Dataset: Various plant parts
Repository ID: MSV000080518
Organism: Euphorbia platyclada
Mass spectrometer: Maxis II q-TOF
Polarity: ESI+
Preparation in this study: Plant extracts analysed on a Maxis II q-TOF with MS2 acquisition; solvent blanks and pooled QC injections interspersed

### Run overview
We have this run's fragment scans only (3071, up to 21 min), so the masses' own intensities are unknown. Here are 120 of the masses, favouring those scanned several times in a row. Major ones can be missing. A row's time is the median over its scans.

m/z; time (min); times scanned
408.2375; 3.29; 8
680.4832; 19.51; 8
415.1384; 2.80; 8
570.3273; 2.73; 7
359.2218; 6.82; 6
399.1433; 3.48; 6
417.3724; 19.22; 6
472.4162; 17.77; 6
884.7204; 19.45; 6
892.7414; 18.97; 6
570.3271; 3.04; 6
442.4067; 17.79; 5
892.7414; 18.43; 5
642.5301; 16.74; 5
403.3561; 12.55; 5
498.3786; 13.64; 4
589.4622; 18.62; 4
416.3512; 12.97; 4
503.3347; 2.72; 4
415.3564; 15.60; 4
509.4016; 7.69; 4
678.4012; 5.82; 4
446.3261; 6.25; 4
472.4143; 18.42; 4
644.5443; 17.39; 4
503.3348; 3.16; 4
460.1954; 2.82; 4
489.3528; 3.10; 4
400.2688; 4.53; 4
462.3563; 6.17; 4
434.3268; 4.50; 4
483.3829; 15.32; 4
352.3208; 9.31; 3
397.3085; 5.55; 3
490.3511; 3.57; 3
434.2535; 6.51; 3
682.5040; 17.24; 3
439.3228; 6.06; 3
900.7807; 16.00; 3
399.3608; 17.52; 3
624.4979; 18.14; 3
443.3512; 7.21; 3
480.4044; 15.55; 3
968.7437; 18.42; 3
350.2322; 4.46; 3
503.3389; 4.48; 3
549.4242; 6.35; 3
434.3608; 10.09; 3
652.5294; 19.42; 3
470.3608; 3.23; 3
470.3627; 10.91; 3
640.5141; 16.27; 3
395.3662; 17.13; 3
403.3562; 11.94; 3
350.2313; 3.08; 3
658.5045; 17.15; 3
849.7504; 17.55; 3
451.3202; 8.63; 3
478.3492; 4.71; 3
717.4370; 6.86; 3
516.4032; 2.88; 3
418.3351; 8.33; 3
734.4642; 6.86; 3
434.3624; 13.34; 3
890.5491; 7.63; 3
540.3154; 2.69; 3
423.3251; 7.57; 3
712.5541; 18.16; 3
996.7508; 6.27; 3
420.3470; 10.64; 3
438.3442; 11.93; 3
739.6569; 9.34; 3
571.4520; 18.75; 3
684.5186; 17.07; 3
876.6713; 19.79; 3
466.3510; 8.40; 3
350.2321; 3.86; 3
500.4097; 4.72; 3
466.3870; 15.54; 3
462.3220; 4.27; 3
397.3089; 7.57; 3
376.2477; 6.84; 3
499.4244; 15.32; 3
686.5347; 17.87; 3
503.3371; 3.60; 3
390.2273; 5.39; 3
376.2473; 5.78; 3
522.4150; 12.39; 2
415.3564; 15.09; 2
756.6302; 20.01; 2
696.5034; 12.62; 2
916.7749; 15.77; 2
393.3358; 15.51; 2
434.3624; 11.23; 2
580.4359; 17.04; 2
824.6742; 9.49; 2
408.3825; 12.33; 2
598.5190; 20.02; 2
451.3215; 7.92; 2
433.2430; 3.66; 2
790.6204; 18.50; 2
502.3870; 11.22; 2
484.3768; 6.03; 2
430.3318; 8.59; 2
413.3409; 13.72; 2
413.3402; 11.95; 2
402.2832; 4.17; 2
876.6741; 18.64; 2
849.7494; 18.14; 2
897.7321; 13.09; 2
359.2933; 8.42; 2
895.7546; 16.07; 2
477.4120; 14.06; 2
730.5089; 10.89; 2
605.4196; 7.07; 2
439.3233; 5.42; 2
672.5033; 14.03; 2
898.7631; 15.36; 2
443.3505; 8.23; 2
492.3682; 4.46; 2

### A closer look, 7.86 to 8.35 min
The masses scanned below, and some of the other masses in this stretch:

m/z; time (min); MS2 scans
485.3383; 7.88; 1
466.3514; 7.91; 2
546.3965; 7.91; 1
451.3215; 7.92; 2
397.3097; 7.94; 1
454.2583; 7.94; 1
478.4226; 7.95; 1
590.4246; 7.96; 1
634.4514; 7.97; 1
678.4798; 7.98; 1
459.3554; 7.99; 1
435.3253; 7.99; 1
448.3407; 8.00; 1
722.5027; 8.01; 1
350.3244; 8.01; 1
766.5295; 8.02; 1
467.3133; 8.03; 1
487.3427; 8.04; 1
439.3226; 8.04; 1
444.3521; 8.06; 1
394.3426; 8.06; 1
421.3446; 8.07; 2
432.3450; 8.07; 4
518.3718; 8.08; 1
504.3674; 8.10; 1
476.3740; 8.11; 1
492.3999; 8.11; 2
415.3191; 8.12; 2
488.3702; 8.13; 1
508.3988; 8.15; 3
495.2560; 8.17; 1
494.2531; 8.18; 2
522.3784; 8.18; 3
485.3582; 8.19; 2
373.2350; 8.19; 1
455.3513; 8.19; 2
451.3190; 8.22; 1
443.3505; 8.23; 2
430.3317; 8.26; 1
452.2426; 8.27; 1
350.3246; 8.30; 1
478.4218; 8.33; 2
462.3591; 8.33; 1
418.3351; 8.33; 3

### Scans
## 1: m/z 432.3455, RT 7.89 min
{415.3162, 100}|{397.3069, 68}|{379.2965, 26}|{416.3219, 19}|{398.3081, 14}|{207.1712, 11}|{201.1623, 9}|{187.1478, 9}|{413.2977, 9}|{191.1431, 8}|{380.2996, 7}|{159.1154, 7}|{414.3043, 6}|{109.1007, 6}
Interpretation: Likely formula C27H42O3 ([M+NH4]+, ion C27H46NO3+). (p = 0.98). Class: Steroids and steroid derivatives.
Peaks: 109.1007: C8H13+ | 159.1154: C12H15+ | 187.1478: C14H19+ | 191.1431: C13H19O+ | 201.1623: C15H21+ | 379.2965: C27H39O+ (2 H2O + NH3 lost) | 397.3069: C27H41O2+ (H2O + NH3 lost) | 415.3162: C27H43O3+ (NH3 lost)

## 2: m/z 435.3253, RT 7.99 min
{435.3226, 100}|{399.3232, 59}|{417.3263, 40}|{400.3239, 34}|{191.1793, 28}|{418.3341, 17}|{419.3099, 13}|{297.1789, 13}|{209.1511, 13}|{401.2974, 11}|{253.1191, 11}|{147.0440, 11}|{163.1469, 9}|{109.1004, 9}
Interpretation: No formula scored well. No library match.

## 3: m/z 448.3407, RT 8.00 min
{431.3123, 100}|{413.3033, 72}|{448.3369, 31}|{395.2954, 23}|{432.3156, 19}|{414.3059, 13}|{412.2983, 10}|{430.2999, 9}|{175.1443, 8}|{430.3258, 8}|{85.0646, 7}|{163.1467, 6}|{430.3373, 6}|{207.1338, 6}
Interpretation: Likely formula C27H42O4 ([M+NH4]+, ion C27H46NO4+). (p = 0.95).
Peaks: 85.0646: C5H9O+ | 163.1467: C12H19+ | 395.2954: C27H39O2+ (2 H2O + NH3 lost) | 413.3033: C27H41O3+ (H2O + NH3 lost) | 430.3258: C27H44NO3+ (H2O lost) | 431.3123: C27H43O4+ (NH3 lost) | 448.3369: precursor

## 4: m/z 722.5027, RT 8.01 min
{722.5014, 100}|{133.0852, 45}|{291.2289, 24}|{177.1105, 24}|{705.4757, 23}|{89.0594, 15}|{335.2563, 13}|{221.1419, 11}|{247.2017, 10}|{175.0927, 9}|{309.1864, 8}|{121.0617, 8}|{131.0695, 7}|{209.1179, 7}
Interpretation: Ion formula C37H72NO12+; adduct and structure open. (p = 0.99).
Peaks: 89.0594: C4H9O2+ | 131.0695: C6H11O3+ | 177.1105: C8H17O4+ | 209.1179: C12H17O3+ | 291.2289: C19H31O2+ | 309.1864: C21H25O2+ | 335.2563: C21H35O3+ | 705.4757: C37H69O12+ (NH3 lost) | 722.5014: precursor

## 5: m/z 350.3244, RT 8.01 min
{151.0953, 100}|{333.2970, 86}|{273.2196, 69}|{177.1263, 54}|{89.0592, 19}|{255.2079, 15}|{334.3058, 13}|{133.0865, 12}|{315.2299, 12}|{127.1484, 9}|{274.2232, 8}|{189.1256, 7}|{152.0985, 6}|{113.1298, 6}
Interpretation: Tentatively 2-[2-(2-tridecoxyethoxy)ethoxy]ethanol, CCCCCCCCCCCCCOCCOCCOCCO or a related isomer (C19H40O4, [M+NH4]+). (p = 0.69).
Peaks: 127.1484: C9H19+ | 151.0953: C6H15O4+ | 333.2970: C19H41O4+ (NH3 lost)

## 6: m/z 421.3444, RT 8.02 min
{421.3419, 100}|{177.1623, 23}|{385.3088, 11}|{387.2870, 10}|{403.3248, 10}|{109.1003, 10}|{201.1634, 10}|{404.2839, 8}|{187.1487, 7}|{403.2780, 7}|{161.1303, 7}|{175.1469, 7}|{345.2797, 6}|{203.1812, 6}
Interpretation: Ion formula probably C30H45O+. Possibly formed in the source. (p = 0.81).
Peaks: 109.1003: C8H13+ | 175.1469: C13H19+ | 187.1487: C14H19+ | 201.1634: C15H21+ | 421.3419: precursor

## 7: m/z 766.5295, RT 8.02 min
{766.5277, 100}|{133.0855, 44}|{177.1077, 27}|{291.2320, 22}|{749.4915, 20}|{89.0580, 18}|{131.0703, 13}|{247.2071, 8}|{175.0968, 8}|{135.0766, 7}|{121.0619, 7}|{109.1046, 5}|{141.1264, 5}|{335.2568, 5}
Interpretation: [M+NH4]+ of C39H72O13, probably CCCCCCCCCc1ccc(OCCOCCOCCOCCOCCOCCOCCOCCOCCOCCOCCOCCO)cc1. (p = 0.71).
Structure candidates for C39H72O13 [M+NH4]+, most likely first: CCCCCCCCCc1ccc(OCCOCCOCCOCCOCCOCCOCCOCCOCCOCCOCCOCCO)cc1 (71%) | other (29%)
Peaks: 89.0580: C4H9O2+ | 131.0703: C6H11O3+ | 141.1264: C9H17O+ | 175.0968: C8H15O4+ | 247.2071: C17H27O+ | 291.2320: C19H31O2+ | 335.2568: C21H35O3+ | 766.5277: precursor

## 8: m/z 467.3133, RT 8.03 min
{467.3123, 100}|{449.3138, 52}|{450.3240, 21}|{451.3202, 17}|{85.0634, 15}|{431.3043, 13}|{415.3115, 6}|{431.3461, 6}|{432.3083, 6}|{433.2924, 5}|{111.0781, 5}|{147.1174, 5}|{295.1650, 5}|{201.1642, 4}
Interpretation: Ion formula probably C30H43O4+. A better scan would help confirm this.

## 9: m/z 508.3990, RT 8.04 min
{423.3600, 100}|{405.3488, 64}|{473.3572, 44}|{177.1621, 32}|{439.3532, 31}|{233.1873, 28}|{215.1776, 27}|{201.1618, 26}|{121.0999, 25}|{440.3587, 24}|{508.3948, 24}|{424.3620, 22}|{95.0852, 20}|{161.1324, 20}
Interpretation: Ion formula C30H54NO5+; adduct and structure open. (p = 0.97).
Peaks: 95.0852: C7H11+ | 201.1618: C15H21+ | 215.1776: C16H23+ | 233.1873: C16H25O+ | 473.3572: C30H49O4+ (H2O + NH3 lost) | 508.3948: precursor

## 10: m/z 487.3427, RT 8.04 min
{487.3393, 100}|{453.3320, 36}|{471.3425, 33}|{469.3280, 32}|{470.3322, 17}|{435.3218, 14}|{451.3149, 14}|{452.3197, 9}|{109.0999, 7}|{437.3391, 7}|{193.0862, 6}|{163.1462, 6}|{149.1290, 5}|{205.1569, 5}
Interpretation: Ion formula C30H47O5+; adduct and structure open.

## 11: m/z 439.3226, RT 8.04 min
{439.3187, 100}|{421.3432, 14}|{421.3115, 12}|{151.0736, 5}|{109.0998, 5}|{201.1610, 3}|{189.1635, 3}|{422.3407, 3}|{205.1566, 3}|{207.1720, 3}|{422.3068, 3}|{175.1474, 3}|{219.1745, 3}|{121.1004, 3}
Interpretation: Ion formula probably C29H43O3+. A better scan would help confirm this. (p = 0.78).
Peaks: 109.0998: C8H13+ | 151.0736: C9H11O2+ | 175.1474: C13H19+ | 201.1610: C15H21+ | 205.1566: C14H21O+ | 207.1720: C14H23O+ | 219.1745: C15H23O+ | 421.3115: C29H41O2+ (H2O lost) | 439.3187: precursor

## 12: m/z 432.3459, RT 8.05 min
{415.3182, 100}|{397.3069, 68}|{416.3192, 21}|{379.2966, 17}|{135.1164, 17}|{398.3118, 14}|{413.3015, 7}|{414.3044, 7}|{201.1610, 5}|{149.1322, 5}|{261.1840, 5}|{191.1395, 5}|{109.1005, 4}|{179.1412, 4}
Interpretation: Ion formula C27H46NO3+; adduct and structure open. (p = 1.00). Class: Steroids and steroid derivatives.
Peaks: 109.1005: C8H13+ | 135.1164: C10H15+ | 179.1412: C12H19O+ | 201.1610: C15H21+ | 261.1840: C17H25O2+ | 379.2966: C27H39O+ (2 H2O + NH3 lost) | 397.3069: C27H41O2+ (H2O + NH3 lost) | 415.3182: C27H43O3+ (NH3 lost)

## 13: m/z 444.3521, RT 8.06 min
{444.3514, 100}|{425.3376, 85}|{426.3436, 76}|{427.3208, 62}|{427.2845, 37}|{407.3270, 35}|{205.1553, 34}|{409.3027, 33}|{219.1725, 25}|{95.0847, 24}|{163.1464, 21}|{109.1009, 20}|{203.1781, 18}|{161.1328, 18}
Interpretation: Neutral losses: H2O to 426.3436. No formula scored well. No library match.

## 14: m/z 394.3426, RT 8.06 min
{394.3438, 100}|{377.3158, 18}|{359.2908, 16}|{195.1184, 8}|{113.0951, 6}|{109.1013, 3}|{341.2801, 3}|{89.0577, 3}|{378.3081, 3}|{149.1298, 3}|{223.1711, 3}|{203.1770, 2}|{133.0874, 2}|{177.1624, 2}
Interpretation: Neutral losses: NH3 to 377.3158. Low-mass fragments fit 89.0577 C4H9O2+. Possible markers: 89.0577 (polyethylene glycol unit). No formula scored well. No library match.

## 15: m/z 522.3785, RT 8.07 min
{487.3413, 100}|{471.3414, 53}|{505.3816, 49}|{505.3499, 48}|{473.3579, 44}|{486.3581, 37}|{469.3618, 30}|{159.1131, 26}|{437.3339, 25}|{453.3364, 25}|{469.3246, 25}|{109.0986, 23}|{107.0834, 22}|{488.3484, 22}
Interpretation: Neutral losses: NH3 to 505.3499, H2O + NH3 to 487.3413, 2 H2O to 486.3581. No formula scored well. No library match.

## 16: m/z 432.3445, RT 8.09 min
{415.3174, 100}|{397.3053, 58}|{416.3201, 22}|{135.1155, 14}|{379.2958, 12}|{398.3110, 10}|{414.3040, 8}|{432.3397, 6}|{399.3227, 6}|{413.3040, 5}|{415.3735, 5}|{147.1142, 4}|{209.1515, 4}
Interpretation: Likely formula C27H42O3 ([M+NH4]+, ion C27H46NO3+). (p = 0.93). Class: Steroids and steroid derivatives.
Peaks: 135.1155: C10H15+ | 209.1515: C13H21O2+ | 379.2958: C27H39O+ (2 H2O + NH3 lost) | 397.3053: C27H41O2+ (H2O + NH3 lost) | 415.3174: C27H43O3+ (NH3 lost)

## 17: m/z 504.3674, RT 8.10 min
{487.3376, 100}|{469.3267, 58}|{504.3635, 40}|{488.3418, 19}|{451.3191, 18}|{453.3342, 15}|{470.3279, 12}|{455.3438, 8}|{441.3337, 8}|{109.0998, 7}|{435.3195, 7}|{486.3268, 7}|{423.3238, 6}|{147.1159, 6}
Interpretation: Likely formula C30H46O5 ([M+NH4]+, ion C30H50NO5+). (p = 0.95).
Peaks: 109.0998: C8H13+ | 147.1159: C11H15+ | 423.3238: C29H43O2+ | 441.3337: C29H45O3+ (CH5NO2 lost) | 451.3191: C30H43O3+ (2 H2O + NH3 lost) | 469.3267: C30H45O4+ (H2O + NH3 lost) | 487.3376: C30H47O5+ (NH3 lost) | 504.3635: precursor

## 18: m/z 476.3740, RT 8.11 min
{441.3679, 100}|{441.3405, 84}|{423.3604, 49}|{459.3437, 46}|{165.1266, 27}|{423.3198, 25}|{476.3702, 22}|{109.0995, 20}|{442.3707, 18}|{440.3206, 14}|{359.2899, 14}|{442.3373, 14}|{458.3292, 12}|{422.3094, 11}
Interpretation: Ion formula probably C29H50NO4+. A better scan would help confirm this.

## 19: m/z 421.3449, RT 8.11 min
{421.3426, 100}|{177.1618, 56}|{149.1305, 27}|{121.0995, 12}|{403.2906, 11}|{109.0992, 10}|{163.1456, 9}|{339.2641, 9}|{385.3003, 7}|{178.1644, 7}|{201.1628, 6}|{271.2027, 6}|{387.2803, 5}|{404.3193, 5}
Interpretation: Ion formula probably C30H45O+. Possibly formed in the source. (p = 0.78).
Peaks: 109.0992: C8H13+ | 201.1628: C15H21+ | 271.2027: C19H27O+ | 339.2641: C24H35O+ (C6H10 lost) | 421.3426: precursor

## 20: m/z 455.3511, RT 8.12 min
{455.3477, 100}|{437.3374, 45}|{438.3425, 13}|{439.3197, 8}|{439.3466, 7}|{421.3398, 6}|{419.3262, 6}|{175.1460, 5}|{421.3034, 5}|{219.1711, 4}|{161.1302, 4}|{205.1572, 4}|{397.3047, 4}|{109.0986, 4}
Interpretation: Likely formula C30H46O3 ([M+H]+, ion C30H47O3+). (p = 0.79).
Peaks: 175.1460: C13H19+ | 205.1572: C14H21O+ | 397.3047: C27H41O2+ (C3H6O lost) | 419.3262: C30H43O+ (2 H2O lost) | 437.3374: C30H45O2+ (H2O lost) | 439.3197: C29H43O3+ (CH4 lost) | 455.3477: precursor

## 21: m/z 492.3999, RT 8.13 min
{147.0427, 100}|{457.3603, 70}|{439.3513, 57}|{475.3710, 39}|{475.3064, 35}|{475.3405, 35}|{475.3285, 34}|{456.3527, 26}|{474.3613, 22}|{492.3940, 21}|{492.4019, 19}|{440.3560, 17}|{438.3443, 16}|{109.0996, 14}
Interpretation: Ion formula C30H54NO4+; adduct and structure open. A better scan would help confirm this.

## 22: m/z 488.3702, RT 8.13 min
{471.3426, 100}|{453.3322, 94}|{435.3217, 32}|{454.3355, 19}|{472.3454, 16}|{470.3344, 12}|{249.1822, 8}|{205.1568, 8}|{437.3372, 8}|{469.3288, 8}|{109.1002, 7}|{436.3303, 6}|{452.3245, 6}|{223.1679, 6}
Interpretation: Likely formula C30H46O4 ([M+NH4]+, ion C30H50NO4+). (p = 0.97).
Peaks: 109.1002: C8H13+ | 205.1568: C14H21O+ | 223.1679: C14H23O2+ | 249.1822: C16H25O2+ | 435.3217: C30H43O2+ (2 H2O + NH3 lost) | 453.3322: C30H45O3+ (H2O + NH3 lost) | 471.3426: C30H47O4+ (NH3 lost)

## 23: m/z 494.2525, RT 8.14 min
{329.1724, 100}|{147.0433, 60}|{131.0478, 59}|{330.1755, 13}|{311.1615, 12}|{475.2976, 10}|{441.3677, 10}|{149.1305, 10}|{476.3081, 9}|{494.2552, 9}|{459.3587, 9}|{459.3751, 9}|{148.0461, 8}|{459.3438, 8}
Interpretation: Likely formula C29H32O6 ([M+NH4]+, ion C29H36NO6+). (p = 0.96).
Peaks: 131.0478: C9H7O+ | 147.0433: C9H7O2+ | 311.1615: C20H23O3+ | 329.1724: C20H25O4+ | 494.2552: precursor

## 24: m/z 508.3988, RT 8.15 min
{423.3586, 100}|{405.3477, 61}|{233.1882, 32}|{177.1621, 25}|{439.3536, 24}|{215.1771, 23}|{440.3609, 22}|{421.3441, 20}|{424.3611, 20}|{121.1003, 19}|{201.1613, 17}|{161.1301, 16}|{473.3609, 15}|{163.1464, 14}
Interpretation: Ion formula C30H54NO5+; adduct and structure open. (p = 0.97).
Peaks: 163.1464: C12H19+ | 201.1613: C15H21+ | 215.1771: C16H23+ | 233.1882: C16H25O+ | 473.3609: C30H49O4+ (H2O + NH3 lost)

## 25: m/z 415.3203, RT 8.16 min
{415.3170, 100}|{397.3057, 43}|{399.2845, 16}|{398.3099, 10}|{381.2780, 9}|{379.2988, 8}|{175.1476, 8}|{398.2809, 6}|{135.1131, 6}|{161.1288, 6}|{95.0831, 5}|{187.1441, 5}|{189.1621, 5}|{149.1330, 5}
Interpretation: Ion formula C27H43O3+; adduct and structure open. (p = 0.98). Class: Steroids and steroid derivatives.
Peaks: 175.1476: C13H19+ | 379.2988: C27H39O+ (2 H2O lost) | 381.2780: C26H37O2+ | 397.3057: C27H41O2+ (H2O lost) | 399.2845: C26H39O3+ (CH4 lost) | 415.3170: precursor

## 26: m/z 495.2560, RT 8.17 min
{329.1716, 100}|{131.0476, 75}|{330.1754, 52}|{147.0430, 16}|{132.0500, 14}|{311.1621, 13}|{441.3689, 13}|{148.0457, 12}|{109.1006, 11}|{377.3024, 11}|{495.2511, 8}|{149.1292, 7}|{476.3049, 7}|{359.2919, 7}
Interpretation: Likely formula C29H32O6 ([M+NH4]+, ion C29H36NO6+). What was isolated is the M+1 isotope of that ion. (p = 0.87)

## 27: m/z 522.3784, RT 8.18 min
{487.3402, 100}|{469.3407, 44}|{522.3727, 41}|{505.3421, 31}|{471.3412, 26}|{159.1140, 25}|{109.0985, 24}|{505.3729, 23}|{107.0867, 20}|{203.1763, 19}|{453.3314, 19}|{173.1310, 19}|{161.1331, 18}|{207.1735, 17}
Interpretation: Ion formula probably C30H52NO6+. (p = 0.66).
Peaks: 107.0867: C8H11+ | 173.1310: C13H17+ | 207.1735: C14H23O+ | 487.3402: C30H47O5+ (H2O + NH3 lost) | 522.3727: precursor

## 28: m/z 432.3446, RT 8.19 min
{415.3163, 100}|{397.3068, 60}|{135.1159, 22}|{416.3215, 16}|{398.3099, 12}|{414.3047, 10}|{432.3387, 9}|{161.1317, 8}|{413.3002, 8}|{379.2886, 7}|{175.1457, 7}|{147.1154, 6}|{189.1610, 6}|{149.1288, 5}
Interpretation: Likely formula C27H42O3 ([M+NH4]+, ion C27H46NO3+). (p = 0.96).
Peaks: 135.1159: C10H15+ | 147.1154: C11H15+ | 175.1457: C13H19+ | 397.3068: C27H41O2+ (H2O + NH3 lost) | 415.3163: C27H43O3+ (NH3 lost)

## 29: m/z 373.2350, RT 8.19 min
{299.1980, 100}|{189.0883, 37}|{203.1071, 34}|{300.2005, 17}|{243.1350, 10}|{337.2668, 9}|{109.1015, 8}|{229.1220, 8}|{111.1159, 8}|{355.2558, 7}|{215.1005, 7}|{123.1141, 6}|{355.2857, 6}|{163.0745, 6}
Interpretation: Low-mass fragments fit 111.1159 C8H15+, 109.1015 C8H13+. No formula scored well. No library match.

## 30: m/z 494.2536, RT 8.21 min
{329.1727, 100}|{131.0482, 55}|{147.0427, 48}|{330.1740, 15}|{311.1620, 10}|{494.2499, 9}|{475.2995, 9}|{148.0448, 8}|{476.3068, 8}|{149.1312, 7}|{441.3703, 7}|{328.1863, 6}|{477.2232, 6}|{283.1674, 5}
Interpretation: Likely formula C29H32O6 ([M+NH4]+, ion C29H36NO6+). (p = 0.97).
Peaks: 131.0482: C9H7O+ | 147.0427: C9H7O2+ | 283.1674: C19H23O2+ | 311.1620: C20H23O3+ | 329.1727: C20H25O4+ | 477.2232: C29H33O6+ (NH3 lost) | 494.2499: precursor

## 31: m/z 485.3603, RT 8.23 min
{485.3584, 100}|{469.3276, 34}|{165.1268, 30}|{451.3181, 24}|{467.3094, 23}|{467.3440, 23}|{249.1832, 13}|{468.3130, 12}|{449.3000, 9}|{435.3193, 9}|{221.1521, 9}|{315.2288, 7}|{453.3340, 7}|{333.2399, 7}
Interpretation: Neutral losses: CH4O to 453.3340. Formula candidates: C26H49N2O6+, score 0.09. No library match.

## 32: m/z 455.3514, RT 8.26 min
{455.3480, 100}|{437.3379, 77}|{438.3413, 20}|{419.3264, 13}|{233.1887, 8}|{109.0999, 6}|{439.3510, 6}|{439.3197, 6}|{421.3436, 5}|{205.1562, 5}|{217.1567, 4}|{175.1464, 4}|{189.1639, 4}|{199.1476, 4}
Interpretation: Ion formula C30H47O3+; adduct and structure open. (p = 1.00).
Peaks: 109.0999: C8H13+ | 175.1464: C13H19+ | 199.1476: C15H19+ | 205.1562: C14H21O+ | 217.1567: C15H21O+ | 233.1887: C16H25O+ | 419.3264: C30H43O+ (2 H2O lost) | 437.3379: C30H45O2+ (H2O lost) | 439.3197: C29H43O3+ (CH4 lost) | 455.3480: precursor

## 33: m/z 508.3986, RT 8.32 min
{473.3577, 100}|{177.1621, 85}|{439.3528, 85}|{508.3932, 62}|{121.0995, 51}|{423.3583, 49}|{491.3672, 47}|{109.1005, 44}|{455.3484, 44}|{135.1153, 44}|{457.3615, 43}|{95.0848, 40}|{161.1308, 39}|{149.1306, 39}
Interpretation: Ion formula C30H54NO5+; adduct and structure open. (p = 1.00).
Peaks: 95.0848: C7H11+ | 109.1005: C8H13+ | 135.1153: C10H15+ | 455.3484: C30H47O3+ (2 H2O + NH3 lost) | 473.3577: C30H49O4+ (H2O + NH3 lost) | 491.3672: C30H51O5+ (NH3 lost) | 508.3932: precursor

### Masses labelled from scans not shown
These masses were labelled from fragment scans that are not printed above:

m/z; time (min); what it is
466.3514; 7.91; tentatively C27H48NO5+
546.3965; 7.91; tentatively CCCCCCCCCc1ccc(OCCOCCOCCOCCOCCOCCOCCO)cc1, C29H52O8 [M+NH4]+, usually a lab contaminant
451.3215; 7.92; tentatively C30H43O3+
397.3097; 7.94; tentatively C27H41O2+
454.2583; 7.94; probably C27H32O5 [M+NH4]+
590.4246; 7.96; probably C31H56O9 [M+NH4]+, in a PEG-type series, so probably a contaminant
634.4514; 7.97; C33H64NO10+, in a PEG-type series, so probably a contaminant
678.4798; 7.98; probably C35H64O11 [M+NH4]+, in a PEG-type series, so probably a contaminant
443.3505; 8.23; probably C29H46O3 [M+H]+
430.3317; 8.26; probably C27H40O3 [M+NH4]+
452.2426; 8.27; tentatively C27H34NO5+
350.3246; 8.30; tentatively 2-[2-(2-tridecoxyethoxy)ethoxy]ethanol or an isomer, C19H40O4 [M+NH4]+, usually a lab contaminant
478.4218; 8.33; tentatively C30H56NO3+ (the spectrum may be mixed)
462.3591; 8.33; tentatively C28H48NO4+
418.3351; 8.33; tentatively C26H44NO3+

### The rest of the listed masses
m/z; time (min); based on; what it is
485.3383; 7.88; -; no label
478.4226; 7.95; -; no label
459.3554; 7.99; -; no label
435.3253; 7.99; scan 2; no label
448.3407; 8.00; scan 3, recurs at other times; probably C27H42O4 [M+NH4]+ (perhaps background, or a peak's tail)
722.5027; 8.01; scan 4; C37H72NO12+, in a PEG-type series, so probably a contaminant
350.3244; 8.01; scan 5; tentatively 2-[2-(2-tridecoxyethoxy)ethoxy]ethanol or an isomer, C19H40O4 [M+NH4]+, usually a lab contaminant
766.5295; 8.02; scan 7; likely CCCCCCCCCc1ccc(OCCOCCOCCOCCOCCOCCOCCOCCOCCOCCOCCOCCO)cc1, C39H72O13 [M+NH4]+, usually a lab contaminant
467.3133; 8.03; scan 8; tentatively C30H43O4+
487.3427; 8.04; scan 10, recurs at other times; probably C30H47O5+ (perhaps background, or a peak's tail)
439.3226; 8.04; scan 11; tentatively C29H43O3+
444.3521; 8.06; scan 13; no label
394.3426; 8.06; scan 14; no label
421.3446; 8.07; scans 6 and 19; tentatively C30H45O+
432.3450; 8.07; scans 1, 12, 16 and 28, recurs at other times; probably C27H42O3 [M+NH4]+ (perhaps background, or a peak's tail)
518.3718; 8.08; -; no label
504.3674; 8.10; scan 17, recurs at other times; probably C30H46O5 [M+NH4]+ (perhaps background, or a peak's tail)
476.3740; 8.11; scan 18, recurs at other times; tentatively C29H50NO4+ (perhaps background, or a peak's tail)
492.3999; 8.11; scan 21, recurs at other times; probably C30H54NO4+ (perhaps background, or a peak's tail)
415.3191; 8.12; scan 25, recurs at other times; C27H43O3+ (perhaps background, or a peak's tail)
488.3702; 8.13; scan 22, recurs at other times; probably C30H46O4 [M+NH4]+ (perhaps background, or a peak's tail)
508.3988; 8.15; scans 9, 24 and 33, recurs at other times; C30H54NO5+ (perhaps background, or a peak's tail)
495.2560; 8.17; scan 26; perhaps an isotope peak of C29H36NO6+
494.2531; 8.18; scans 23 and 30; probably C29H32O6 [M+NH4]+
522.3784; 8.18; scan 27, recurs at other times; tentatively C30H52NO6+ (perhaps background, or a peak's tail)
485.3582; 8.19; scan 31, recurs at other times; no label (perhaps background, or a peak's tail)
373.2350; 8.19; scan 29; no label
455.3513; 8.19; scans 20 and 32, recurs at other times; probably C30H46O3 [M+H]+ (perhaps background, or a peak's tail)
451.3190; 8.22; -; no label